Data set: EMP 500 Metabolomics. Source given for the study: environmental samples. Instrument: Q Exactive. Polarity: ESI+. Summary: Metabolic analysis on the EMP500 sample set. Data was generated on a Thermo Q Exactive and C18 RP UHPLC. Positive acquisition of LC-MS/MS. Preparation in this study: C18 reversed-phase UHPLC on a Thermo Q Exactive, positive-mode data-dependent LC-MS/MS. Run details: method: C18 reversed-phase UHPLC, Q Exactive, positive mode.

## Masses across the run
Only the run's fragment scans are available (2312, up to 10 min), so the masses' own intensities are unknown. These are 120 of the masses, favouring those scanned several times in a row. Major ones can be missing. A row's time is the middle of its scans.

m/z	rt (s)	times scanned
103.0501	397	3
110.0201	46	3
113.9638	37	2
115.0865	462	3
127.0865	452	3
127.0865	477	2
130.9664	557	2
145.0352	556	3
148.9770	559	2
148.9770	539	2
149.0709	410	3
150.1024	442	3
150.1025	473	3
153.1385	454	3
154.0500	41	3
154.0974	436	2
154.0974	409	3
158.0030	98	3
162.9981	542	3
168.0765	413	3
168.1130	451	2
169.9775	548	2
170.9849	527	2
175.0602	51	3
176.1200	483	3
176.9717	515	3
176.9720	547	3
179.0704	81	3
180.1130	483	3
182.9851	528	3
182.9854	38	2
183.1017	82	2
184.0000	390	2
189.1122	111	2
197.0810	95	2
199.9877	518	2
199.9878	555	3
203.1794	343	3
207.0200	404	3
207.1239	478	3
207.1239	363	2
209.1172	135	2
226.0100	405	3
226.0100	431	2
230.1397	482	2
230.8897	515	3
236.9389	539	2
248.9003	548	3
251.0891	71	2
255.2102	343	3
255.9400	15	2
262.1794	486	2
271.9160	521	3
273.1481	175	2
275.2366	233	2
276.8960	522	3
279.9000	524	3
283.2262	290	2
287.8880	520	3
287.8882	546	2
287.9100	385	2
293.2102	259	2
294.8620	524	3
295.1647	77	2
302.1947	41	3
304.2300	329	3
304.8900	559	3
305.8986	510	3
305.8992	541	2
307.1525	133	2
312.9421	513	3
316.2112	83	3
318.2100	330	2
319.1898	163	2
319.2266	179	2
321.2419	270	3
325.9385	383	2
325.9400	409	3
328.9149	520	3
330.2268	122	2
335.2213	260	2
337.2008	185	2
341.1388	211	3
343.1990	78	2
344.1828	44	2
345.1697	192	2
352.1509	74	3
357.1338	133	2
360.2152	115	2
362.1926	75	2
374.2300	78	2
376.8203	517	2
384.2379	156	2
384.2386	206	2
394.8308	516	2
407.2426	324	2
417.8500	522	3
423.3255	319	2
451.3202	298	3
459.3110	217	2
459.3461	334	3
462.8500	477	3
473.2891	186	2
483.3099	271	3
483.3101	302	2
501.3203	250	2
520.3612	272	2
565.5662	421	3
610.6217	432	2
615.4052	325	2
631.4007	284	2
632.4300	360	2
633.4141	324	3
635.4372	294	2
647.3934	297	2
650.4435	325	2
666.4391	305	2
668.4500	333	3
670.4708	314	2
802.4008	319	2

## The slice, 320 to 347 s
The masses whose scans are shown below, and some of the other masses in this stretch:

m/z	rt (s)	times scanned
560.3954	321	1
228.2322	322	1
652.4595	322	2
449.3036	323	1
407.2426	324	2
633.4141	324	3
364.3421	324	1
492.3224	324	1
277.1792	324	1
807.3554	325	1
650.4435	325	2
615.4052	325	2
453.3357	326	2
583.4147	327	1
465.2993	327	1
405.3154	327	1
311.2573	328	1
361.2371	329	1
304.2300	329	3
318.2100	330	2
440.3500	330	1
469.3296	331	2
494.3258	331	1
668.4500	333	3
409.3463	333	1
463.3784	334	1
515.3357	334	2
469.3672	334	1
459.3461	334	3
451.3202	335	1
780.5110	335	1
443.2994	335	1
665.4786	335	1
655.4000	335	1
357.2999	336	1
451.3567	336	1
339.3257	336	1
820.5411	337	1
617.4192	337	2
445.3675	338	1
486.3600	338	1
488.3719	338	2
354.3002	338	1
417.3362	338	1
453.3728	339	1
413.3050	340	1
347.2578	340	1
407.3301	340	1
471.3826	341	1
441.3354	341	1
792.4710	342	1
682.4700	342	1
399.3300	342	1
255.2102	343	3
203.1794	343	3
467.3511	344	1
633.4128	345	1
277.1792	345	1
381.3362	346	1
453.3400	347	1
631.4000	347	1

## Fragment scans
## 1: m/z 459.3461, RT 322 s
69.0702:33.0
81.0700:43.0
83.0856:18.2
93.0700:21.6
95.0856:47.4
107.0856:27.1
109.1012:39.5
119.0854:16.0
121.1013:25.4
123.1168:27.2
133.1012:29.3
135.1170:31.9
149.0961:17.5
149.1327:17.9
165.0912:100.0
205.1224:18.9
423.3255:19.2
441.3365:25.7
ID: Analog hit: Ergosterol peroxide | CC(C)C(C)C=CC(C)C1CCC2C1(C)CCC1C23C=CC2(CC(O)CCC12C)OO3 | [M+H]+ | delta +30.0106 | +CH2O. Ion C29H47O4+, neutral C29H46O4. Treat the relationship as a lead only.
Annotated peaks: m/z 69.0702 C5H9+; m/z 81.0700 C6H9+; m/z 83.0856 C6H11+; m/z 93.0700 C7H9+; m/z 95.0856 C7H11+; m/z 107.0856 C8H11+; m/z 109.1012 C8H13+; m/z 119.0854 C9H11+; m/z 123.1168 C9H15+; m/z 135.1170 C10H15+; m/z 149.0961 C10H13O+; m/z 149.1327 C11H17+; m/z 165.0912 C10H13O2+; m/z 205.1224 C13H17O2+; m/z 423.3255 C29H43O2+ (2 H2O lost); m/z 441.3365 C29H45O3+ (H2O lost)

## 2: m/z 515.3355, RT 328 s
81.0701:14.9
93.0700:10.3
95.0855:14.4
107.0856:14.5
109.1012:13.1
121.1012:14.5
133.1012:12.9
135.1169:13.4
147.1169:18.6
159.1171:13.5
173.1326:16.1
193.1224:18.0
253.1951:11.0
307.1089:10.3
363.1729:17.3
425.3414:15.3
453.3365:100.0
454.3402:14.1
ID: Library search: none. Ranked ion formulas (unconfirmed): C31H47O6+, score 0.45. Low-mass fragments fit 173.1326 C13H17+, 135.1169 C10H15+, 109.1012 C8H13+, 107.0856 C8H11+, 95.0855 C7H11+, 93.0700 C7H9+, 81.0701 C6H9+.

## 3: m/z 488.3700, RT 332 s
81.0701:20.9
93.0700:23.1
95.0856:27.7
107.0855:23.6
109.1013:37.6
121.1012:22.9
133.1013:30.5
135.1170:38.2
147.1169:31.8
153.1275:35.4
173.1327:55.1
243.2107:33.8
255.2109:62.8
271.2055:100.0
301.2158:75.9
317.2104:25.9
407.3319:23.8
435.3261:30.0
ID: Tentative composition C28H51NNaO4+. Another ion of the same compound would help confirm this. Confidence 0.72.
Annotated peaks: m/z 81.0701 C6H9+; m/z 93.0700 C7H9+; m/z 95.0856 C7H11+; m/z 107.0855 C8H11+; m/z 109.1013 C8H13+; m/z 135.1170 C10H15+; m/z 153.1275 C10H17O+; m/z 173.1327 C13H17+; m/z 243.2107 C18H27+; m/z 255.2109 C19H27+; m/z 317.2104 C18H30NaO3+ (C10H21NO lost)

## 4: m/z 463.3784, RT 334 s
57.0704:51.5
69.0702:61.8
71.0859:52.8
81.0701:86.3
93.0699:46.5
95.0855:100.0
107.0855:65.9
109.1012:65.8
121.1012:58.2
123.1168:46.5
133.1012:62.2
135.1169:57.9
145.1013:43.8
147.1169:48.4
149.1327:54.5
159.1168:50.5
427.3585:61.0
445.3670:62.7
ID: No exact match. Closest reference: Panaxadiol, CC1(C)CCCC(C)(C2CCC3(C)C2C(O)CC2C4(C)CCC(O)C(C)(C)C4CCC23C)O1 ([M+H]+ 461.3989), shifted by +1.9793 (+O -CH2). Likely C29H50O4, observed as [M+H]+. The link is tentative.
Annotated peaks: m/z 57.0704 C4H9+; m/z 69.0702 C5H9+; m/z 81.0701 C6H9+; m/z 93.0699 C7H9+; m/z 95.0855 C7H11+; m/z 107.0855 C8H11+; m/z 109.1012 C8H13+; m/z 123.1168 C9H15+; m/z 135.1169 C10H15+; m/z 149.1327 C11H17+; m/z 427.3585 C29H47O2+ (2 H2O lost); m/z 445.3670 C29H49O3+ (H2O lost)

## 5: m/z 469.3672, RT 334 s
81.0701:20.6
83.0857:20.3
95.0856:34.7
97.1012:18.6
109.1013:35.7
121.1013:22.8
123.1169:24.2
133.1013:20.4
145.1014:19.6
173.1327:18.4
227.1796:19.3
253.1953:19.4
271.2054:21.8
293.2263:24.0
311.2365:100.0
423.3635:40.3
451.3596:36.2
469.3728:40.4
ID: Ion formula C31H49O3+; adduct and structure open. Confidence 1.00.
Annotated peaks: m/z 81.0701 C6H9+; m/z 83.0857 C6H11+; m/z 95.0856 C7H11+; m/z 97.1012 C7H13+; m/z 109.1013 C8H13+; m/z 123.1169 C9H15+; m/z 173.1327 C13H17+; m/z 227.1796 C17H23+; m/z 253.1953 C19H25+; m/z 271.2054 C19H27O+ (C12H22O2 lost); m/z 293.2263 C22H29+ (C9H20O3 lost); m/z 311.2365 C22H31O+ (C9H18O2 lost); m/z 423.3635 C30H47O+ (CH2O2 lost); m/z 451.3596 C31H47O2+ (H2O lost); m/z 469.3728 C31H49O3+ (precursor)

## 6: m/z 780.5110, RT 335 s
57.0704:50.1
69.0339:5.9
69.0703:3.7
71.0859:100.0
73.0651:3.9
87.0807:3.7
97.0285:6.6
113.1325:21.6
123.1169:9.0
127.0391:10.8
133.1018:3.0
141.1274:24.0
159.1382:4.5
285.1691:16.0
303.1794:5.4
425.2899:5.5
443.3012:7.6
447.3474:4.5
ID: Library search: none. No formula scored well. Low-mass fragments fit 141.1274 C9H17O+, 127.0391 C6H7O3+, 123.1169 C9H15+, 113.1325 C8H17+, 97.0285 C5H5O2+, 71.0859 C5H11+, 69.0339 C4H5O+, 57.0704 C4H9+.

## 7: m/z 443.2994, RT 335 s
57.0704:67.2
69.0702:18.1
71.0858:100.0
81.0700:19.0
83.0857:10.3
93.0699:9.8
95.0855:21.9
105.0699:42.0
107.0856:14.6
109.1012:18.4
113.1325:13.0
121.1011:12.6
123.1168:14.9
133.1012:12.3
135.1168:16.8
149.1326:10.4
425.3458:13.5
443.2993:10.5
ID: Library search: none. Ranked ion formulas (unconfirmed): C24H43O7+, score 0.66. If right, neutral C24H42O7, [M+H]+. Assuming C24H43O7+: assigned ions: 149.1326 C11H17+, 135.1168 C10H15+, 123.1168 C9H15+, 113.1325 C8H17+, 109.1012 C8H13+, 107.0856 C8H11+, 105.0699 C8H9+, 95.0855 C7H11+, 93.0699 C7H9+, 83.0857 C6H11+, 81.0700 C6H9+, 71.0858 C5H11+, 69.0702 C5H9+, 57.0704 C4H9+.

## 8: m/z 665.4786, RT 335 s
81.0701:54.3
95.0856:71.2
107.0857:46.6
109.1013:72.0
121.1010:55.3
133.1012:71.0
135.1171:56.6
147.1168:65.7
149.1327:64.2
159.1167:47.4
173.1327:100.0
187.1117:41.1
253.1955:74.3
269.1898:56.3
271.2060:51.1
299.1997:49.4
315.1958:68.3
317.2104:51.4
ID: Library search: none. Ranked ion formulas (unconfirmed): C42H65O6+, score 0.43. Low-mass fragments fit 173.1327 C13H17+, 149.1327 C11H17+, 135.1171 C10H15+, 109.1013 C8H13+, 107.0857 C8H11+, 95.0856 C7H11+, 81.0701 C6H9+.

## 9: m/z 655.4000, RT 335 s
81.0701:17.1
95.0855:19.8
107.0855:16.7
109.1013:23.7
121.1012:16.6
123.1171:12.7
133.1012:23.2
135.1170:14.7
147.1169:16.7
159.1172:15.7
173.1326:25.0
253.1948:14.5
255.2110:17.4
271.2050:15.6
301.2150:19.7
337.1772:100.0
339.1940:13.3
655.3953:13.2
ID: Tentative composition C40H56NaO6+. A better scan would help confirm this. Confidence 0.51.
Annotated peaks: m/z 81.0701 C6H9+; m/z 95.0855 C7H11+; m/z 107.0855 C8H11+; m/z 109.1013 C8H13+; m/z 123.1171 C9H15+; m/z 135.1170 C10H15+; m/z 173.1326 C13H17+; m/z 253.1948 C19H25+; m/z 255.2110 C19H27+; m/z 271.2050 C19H27O+; m/z 337.1772 C20H26NaO3+; m/z 655.3953 C40H56NaO6+ (precursor)

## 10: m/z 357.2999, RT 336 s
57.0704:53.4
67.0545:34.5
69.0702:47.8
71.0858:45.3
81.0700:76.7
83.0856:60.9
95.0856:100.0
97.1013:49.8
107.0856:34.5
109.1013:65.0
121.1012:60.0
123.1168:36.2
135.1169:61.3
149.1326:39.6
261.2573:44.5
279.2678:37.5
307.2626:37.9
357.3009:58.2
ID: Likely the lipid MG 18:1 (C21H40O4, [M+H]+). A better scan would help confirm this. Confidence 0.83.
Annotated peaks: m/z 57.0704 C4H9+; m/z 67.0545 C5H7+; m/z 69.0702 C5H9+; m/z 71.0858 C5H11+; m/z 81.0700 C6H9+; m/z 83.0856 C6H11+; m/z 95.0856 C7H11+; m/z 97.1013 C7H13+; m/z 107.0856 C8H11+; m/z 109.1013 C8H13+; m/z 123.1168 C9H15+; m/z 135.1169 C10H15+; m/z 149.1326 C11H17+; m/z 261.2573 C19H33+; m/z 279.2678 C19H35O+ (C2H6O3 lost); m/z 307.2626 C20H35O2+; m/z 357.3009 C21H41O4+ (precursor)

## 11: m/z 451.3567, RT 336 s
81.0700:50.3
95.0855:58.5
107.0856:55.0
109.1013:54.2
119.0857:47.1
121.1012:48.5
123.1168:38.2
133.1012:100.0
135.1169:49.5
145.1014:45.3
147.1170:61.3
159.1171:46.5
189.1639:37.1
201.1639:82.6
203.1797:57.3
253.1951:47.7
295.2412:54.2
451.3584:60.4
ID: Ion formula C31H47O2+; adduct and structure open. Confidence 1.00. Class: Prenol lipids.
Annotated peaks: m/z 81.0700 C6H9+; m/z 95.0855 C7H11+; m/z 107.0856 C8H11+; m/z 109.1013 C8H13+; m/z 119.0857 C9H11+; m/z 123.1168 C9H15+; m/z 135.1169 C10H15+; m/z 189.1639 C14H21+; m/z 201.1639 C15H21+; m/z 203.1797 C15H23+; m/z 253.1951 C19H25+ (C12H22O2 lost); m/z 295.2412 C22H31+ (C9H16O2 lost); m/z 451.3584 C31H47O2+ (precursor)

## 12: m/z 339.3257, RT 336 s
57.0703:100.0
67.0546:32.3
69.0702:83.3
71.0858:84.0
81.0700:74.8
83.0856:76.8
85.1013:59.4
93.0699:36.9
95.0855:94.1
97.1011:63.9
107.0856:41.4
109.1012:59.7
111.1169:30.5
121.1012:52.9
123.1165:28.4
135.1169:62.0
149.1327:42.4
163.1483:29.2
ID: C22H43O2+; most likely C22H44O3 as [M+H-H2O]+. No structure assigned. Confidence 0.83. Class: Fatty Acyls.
Annotated peaks: m/z 57.0703 C4H9+; m/z 67.0546 C5H7+; m/z 69.0702 C5H9+; m/z 71.0858 C5H11+; m/z 81.0700 C6H9+; m/z 83.0856 C6H11+; m/z 85.1013 C6H13+; m/z 93.0699 C7H9+; m/z 95.0855 C7H11+; m/z 97.1011 C7H13+; m/z 107.0856 C8H11+; m/z 109.1012 C8H13+; m/z 111.1169 C8H15+; m/z 123.1165 C9H15+; m/z 135.1169 C10H15+; m/z 149.1327 C11H17+; m/z 163.1483 C12H19+

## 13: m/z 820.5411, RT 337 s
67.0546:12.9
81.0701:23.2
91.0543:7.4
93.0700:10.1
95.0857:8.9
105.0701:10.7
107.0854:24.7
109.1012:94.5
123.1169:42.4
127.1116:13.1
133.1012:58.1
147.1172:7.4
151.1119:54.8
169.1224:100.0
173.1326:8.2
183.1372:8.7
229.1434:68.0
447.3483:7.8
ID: Ion formula C42H78NO14+; adduct and structure open. Confidence 0.92.
Annotated peaks: m/z 67.0546 C5H7+; m/z 81.0701 C6H9+; m/z 91.0543 C7H7+; m/z 93.0700 C7H9+; m/z 95.0857 C7H11+; m/z 105.0701 C8H9+; m/z 107.0854 C8H11+; m/z 109.1012 C8H13+; m/z 123.1169 C9H15+; m/z 127.1116 C8H15O+; m/z 151.1119 C10H15O+; m/z 169.1224 C10H17O2+; m/z 173.1326 C13H17+; m/z 183.1372 C11H19O2+; m/z 229.1434 C12H21O4+; m/z 447.3483 C28H47O4+

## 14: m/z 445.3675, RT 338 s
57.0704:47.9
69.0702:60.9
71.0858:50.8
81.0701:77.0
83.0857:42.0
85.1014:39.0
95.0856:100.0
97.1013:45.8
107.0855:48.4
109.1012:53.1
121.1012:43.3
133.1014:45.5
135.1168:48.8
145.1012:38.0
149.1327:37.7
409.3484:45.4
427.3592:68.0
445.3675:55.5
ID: Elutes with scan 4, and together they fit one molecule, C29H50O4, as [M+H]+ there and [M+H-H2O]+ here. That would make the ion C29H49O3+.
Annotated peaks: m/z 57.0704 C4H9+; m/z 69.0702 C5H9+; m/z 71.0858 C5H11+; m/z 81.0701 C6H9+; m/z 83.0857 C6H11+; m/z 85.1014 C6H13+; m/z 95.0856 C7H11+; m/z 97.1013 C7H13+; m/z 107.0855 C8H11+; m/z 109.1012 C8H13+; m/z 135.1168 C10H15+; m/z 149.1327 C11H17+; m/z 409.3484 C29H45O+ (2 H2O lost); m/z 427.3592 C29H47O2+ (H2O lost); m/z 445.3675 C29H49O3+ (precursor)

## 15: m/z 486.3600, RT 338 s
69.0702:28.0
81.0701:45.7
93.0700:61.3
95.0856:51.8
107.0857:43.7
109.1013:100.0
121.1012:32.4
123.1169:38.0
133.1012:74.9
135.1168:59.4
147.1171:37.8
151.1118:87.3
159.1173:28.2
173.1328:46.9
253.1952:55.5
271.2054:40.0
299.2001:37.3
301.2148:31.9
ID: Tentative composition C30H48NO4+. A better scan would help confirm this. Confidence 0.71.
Annotated peaks: m/z 69.0702 C5H9+; m/z 81.0701 C6H9+; m/z 93.0700 C7H9+; m/z 95.0856 C7H11+; m/z 107.0857 C8H11+; m/z 109.1013 C8H13+; m/z 123.1169 C9H15+; m/z 135.1168 C10H15+; m/z 151.1118 C10H15O+; m/z 173.1328 C13H17+; m/z 253.1952 C19H25+; m/z 271.2054 C19H27O+; m/z 299.2001 C20H27O2+ (C10H21NO2 lost)

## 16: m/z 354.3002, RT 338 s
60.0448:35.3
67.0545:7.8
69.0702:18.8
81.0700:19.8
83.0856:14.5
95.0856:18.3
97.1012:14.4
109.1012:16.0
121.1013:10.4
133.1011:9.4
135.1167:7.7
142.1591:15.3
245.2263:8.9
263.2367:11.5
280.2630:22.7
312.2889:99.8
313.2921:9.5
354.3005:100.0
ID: Ion formula C21H40NO3+; adduct and structure open. Confidence 1.00. Class: Fatty Acyls.
Annotated peaks: m/z 60.0448 C2H6NO+; m/z 67.0545 C5H7+; m/z 69.0702 C5H9+; m/z 81.0700 C6H9+; m/z 83.0856 C6H11+; m/z 95.0856 C7H11+; m/z 97.1012 C7H13+; m/z 109.1012 C8H13+; m/z 135.1167 C10H15+; m/z 142.1591 C9H20N+; m/z 245.2263 C18H29+; m/z 263.2367 C18H31O+ (C3H9NO2 lost); m/z 280.2630 C18H34NO+ (C3H6O2 lost); m/z 312.2889 C19H38NO2+ (C2H2O lost); m/z 354.3005 C21H40NO3+ (precursor)

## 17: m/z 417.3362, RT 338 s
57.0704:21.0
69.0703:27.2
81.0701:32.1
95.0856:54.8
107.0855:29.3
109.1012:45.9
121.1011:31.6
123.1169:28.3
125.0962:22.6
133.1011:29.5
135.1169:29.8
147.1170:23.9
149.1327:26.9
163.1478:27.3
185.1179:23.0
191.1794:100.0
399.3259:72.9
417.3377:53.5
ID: Ion formula C27H45O3+; adduct and structure open. Confidence 0.98. Class: Prenol lipids.
Annotated peaks: m/z 57.0704 C4H9+; m/z 69.0703 C5H9+; m/z 81.0701 C6H9+; m/z 95.0856 C7H11+; m/z 107.0855 C8H11+; m/z 109.1012 C8H13+; m/z 123.1169 C9H15+; m/z 125.0962 C8H13O+; m/z 135.1169 C10H15+; m/z 149.1327 C11H17+; m/z 163.1478 C12H19+; m/z 185.1179 C10H17O3+; m/z 191.1794 C14H23+; m/z 399.3259 C27H43O2+ (H2O lost); m/z 417.3377 C27H45O3+ (precursor)

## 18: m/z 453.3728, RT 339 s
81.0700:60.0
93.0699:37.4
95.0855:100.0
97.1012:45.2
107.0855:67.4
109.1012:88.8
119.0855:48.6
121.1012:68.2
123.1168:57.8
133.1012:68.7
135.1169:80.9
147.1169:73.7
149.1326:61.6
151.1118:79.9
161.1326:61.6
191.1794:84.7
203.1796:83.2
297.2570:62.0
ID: Ion formula C31H49O2+; adduct and structure open. Confidence 1.00. Class: Prenol lipids.
Annotated peaks: m/z 81.0700 C6H9+; m/z 93.0699 C7H9+; m/z 95.0855 C7H11+; m/z 97.1012 C7H13+; m/z 107.0855 C8H11+; m/z 109.1012 C8H13+; m/z 119.0855 C9H11+; m/z 123.1168 C9H15+; m/z 135.1169 C10H15+; m/z 149.1326 C11H17+; m/z 151.1118 C10H15O+; m/z 161.1326 C12H17+; m/z 191.1794 C14H23+; m/z 203.1796 C15H23+; m/z 297.2570 C22H33+ (C9H16O2 lost)

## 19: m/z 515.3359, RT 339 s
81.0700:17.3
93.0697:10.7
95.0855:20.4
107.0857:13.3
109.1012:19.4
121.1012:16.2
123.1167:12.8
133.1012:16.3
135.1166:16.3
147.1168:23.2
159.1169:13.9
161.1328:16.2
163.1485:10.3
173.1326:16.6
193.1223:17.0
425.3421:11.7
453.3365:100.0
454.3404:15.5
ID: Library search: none. Ranked ion formulas (unconfirmed): C31H47O6+, score 0.87. Assuming C31H47O6+: fragments: 453.3365 C30H45O3+, 425.3421 C29H45O2+, 193.1223 C12H17O2+, 173.1326 C13H17+, 163.1485 C12H19+, 161.1328 C12H17+, 135.1166 C10H15+, 123.1167 C9H15+, 109.1012 C8H13+, 107.0857 C8H11+, 95.0855 C7H11+, 93.0697 C7H9+, 81.0700 C6H9+.

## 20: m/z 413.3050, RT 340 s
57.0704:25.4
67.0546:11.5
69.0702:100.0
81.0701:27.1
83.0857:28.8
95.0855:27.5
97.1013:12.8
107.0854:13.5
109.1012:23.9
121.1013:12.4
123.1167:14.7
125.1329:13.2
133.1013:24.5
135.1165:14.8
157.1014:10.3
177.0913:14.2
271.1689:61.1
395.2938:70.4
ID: Ion formula C27H41O3+; adduct and structure open. A better scan would help confirm this. Confidence 0.92.
Annotated peaks: m/z 57.0704 C4H9+; m/z 67.0546 C5H7+; m/z 69.0702 C5H9+; m/z 81.0701 C6H9+; m/z 83.0857 C6H11+; m/z 95.0855 C7H11+; m/z 97.1013 C7H13+; m/z 107.0854 C8H11+; m/z 109.1012 C8H13+; m/z 123.1167 C9H15+; m/z 125.1329 C9H17+; m/z 135.1165 C10H15+; m/z 157.1014 C12H13+; m/z 177.0913 C11H13O2+; m/z 271.1689 C18H23O2+ (C9H18O lost); m/z 395.2938 C27H39O2+ (H2O lost)

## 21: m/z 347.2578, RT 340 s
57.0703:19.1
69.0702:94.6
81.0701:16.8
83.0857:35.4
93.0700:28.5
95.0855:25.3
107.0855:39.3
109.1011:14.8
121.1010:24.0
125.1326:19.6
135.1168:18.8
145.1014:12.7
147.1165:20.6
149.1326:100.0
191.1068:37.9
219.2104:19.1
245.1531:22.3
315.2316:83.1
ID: Ion formula C22H35O3+; adduct and structure open. Confidence 1.00.
Annotated peaks: m/z 57.0703 C4H9+; m/z 69.0702 C5H9+; m/z 81.0701 C6H9+; m/z 83.0857 C6H11+; m/z 93.0700 C7H9+; m/z 95.0855 C7H11+; m/z 107.0855 C8H11+; m/z 109.1011 C8H13+; m/z 125.1326 C9H17+; m/z 135.1168 C10H15+; m/z 149.1326 C11H17+ (C11H18O3 lost); m/z 191.1068 C12H15O2+ (C10H20O lost); m/z 219.2104 C16H27+ (C6H8O3 lost); m/z 245.1531 C16H21O2+ (C6H14O lost); m/z 315.2316 C21H31O2+ (CH4O lost)

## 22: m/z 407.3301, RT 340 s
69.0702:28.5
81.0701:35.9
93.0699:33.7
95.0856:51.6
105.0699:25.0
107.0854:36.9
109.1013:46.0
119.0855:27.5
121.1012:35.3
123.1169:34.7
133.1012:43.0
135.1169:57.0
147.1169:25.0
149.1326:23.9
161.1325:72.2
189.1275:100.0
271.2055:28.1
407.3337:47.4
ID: Tentative composition C29H43O+. Confidence 0.70.
Annotated peaks: m/z 69.0702 C5H9+; m/z 81.0701 C6H9+; m/z 93.0699 C7H9+; m/z 95.0856 C7H11+; m/z 105.0699 C8H9+; m/z 107.0854 C8H11+; m/z 109.1013 C8H13+; m/z 119.0855 C9H11+; m/z 123.1169 C9H15+; m/z 135.1169 C10H15+; m/z 149.1326 C11H17+; m/z 161.1325 C12H17+; m/z 189.1275 C13H17O+; m/z 271.2055 C19H27O+ (C10H16 lost); m/z 407.3337 C29H43O+ (precursor)

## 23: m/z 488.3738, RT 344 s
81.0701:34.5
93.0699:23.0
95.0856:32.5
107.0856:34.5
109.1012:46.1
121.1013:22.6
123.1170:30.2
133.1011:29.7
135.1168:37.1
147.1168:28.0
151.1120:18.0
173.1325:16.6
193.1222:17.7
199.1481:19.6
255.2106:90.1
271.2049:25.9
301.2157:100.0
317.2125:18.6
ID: Ion formula C30H50NO4+; adduct and structure open. Confidence 1.00. Class: Prenol lipids.
Annotated peaks: m/z 81.0701 C6H9+; m/z 93.0699 C7H9+; m/z 95.0856 C7H11+; m/z 107.0856 C8H11+; m/z 109.1012 C8H13+; m/z 123.1170 C9H15+; m/z 135.1168 C10H15+; m/z 151.1120 C10H15O+; m/z 173.1325 C13H17+; m/z 193.1222 C12H17O2+; m/z 199.1481 C15H19+; m/z 255.2106 C19H27+; m/z 271.2049 C19H27O+; m/z 301.2157 C20H29O2+ (C10H21NO2 lost); m/z 317.2125 C20H29O3+ (C10H21NO lost)

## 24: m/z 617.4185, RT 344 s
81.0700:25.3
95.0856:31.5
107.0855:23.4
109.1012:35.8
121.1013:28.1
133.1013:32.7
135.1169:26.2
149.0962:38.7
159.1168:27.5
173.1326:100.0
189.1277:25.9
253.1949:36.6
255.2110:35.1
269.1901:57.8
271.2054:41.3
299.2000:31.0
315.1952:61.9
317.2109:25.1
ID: Tentative composition C40H57O5+. Confidence 0.50.
Annotated peaks: m/z 81.0700 C6H9+; m/z 95.0856 C7H11+; m/z 107.0855 C8H11+; m/z 109.1012 C8H13+; m/z 135.1169 C10H15+; m/z 149.0962 C10H13O+; m/z 173.1326 C13H17+; m/z 189.1277 C13H17O+; m/z 253.1949 C19H25+; m/z 255.2110 C19H27+; m/z 269.1901 C19H25O+; m/z 271.2054 C19H27O+; m/z 299.2000 C20H27O2+; m/z 315.1952 C20H27O3+; m/z 317.2109 C20H29O3+

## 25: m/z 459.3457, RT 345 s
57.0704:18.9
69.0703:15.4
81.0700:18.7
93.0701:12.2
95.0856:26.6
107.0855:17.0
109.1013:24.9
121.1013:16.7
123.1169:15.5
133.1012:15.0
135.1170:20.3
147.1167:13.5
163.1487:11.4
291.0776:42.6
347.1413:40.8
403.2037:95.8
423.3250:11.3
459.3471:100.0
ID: Ion formula C29H47O4+; adduct and structure open. A better scan would help confirm this. Confidence 0.97.
Annotated peaks: m/z 57.0704 C4H9+; m/z 69.0703 C5H9+; m/z 81.0700 C6H9+; m/z 93.0701 C7H9+; m/z 95.0856 C7H11+; m/z 107.0855 C8H11+; m/z 109.1013 C8H13+; m/z 123.1169 C9H15+; m/z 135.1170 C10H15+; m/z 163.1487 C12H19+; m/z 423.3250 C29H43O2+ (2 H2O lost); m/z 459.3471 C29H47O4+ (precursor)

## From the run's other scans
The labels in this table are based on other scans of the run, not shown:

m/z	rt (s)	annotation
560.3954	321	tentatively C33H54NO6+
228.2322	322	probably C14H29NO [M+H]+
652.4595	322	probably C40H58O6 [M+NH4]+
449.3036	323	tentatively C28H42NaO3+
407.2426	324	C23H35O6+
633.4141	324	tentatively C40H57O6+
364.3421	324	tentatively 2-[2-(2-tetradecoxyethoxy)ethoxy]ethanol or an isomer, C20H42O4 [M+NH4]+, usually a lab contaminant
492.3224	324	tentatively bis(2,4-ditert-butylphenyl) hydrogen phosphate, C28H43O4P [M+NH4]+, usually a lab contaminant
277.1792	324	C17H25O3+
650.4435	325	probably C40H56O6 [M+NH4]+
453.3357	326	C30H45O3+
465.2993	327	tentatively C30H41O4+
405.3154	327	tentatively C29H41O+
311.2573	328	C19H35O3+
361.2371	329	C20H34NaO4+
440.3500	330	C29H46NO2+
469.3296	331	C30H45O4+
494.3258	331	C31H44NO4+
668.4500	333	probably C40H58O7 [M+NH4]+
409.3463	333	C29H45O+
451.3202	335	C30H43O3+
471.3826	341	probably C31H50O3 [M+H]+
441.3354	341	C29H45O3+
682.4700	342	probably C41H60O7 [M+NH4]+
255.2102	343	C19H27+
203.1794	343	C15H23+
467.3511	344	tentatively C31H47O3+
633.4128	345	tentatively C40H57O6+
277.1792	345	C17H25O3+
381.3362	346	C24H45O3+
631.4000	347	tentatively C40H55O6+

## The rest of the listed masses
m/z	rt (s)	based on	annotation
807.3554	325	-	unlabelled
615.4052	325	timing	probably [M+H-H2O]+ of the molecule that gives 650.4435 (C40H56O6)
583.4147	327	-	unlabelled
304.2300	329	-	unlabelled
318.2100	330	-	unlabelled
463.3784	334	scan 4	probably C29H50O4 [M+H]+
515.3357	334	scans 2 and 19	unlabelled
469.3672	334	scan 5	C31H49O3+
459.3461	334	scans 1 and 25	probably C29H46O4 [M+H]+
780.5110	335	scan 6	unlabelled
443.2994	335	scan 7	unlabelled
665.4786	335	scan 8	unlabelled
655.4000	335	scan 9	tentatively C40H56NaO6+
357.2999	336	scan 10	likely MG 18:1, C21H40O4 [M+H]+
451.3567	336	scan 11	C31H47O2+
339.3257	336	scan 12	probably C22H44O3 [M+H-H2O]+
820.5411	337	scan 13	C42H78NO14+
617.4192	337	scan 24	tentatively C40H57O5+
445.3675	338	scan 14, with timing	probably [M+H-H2O]+ of the molecule that gives 463.3784 (C29H50O4)
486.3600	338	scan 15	tentatively C30H48NO4+
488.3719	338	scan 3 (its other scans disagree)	tentatively C28H51NNaO4+
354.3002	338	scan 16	C21H40NO3+
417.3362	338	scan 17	C27H45O3+
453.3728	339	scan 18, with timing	probably [M+H-H2O]+ of the molecule that gives 471.3826 (C31H50O3)
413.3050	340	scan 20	probably C27H41O3+
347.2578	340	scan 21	C22H35O3+
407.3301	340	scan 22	tentatively C29H43O+
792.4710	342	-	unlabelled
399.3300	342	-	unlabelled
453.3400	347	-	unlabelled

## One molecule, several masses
- At 325 s, 2 masses probably come from one molecule, C40H56O6: 650.4435 [M+NH4]+ and 615.4052 [M+H-H2O]+.
- At 334 s, 2 masses probably come from one molecule, C29H50O4: 463.3784 [M+H]+ and 445.3675 [M+H-H2O]+.
- At 341 s, 2 masses probably come from one molecule, C31H50O3: 471.3826 [M+H]+ and 453.3728 [M+H-H2O]+.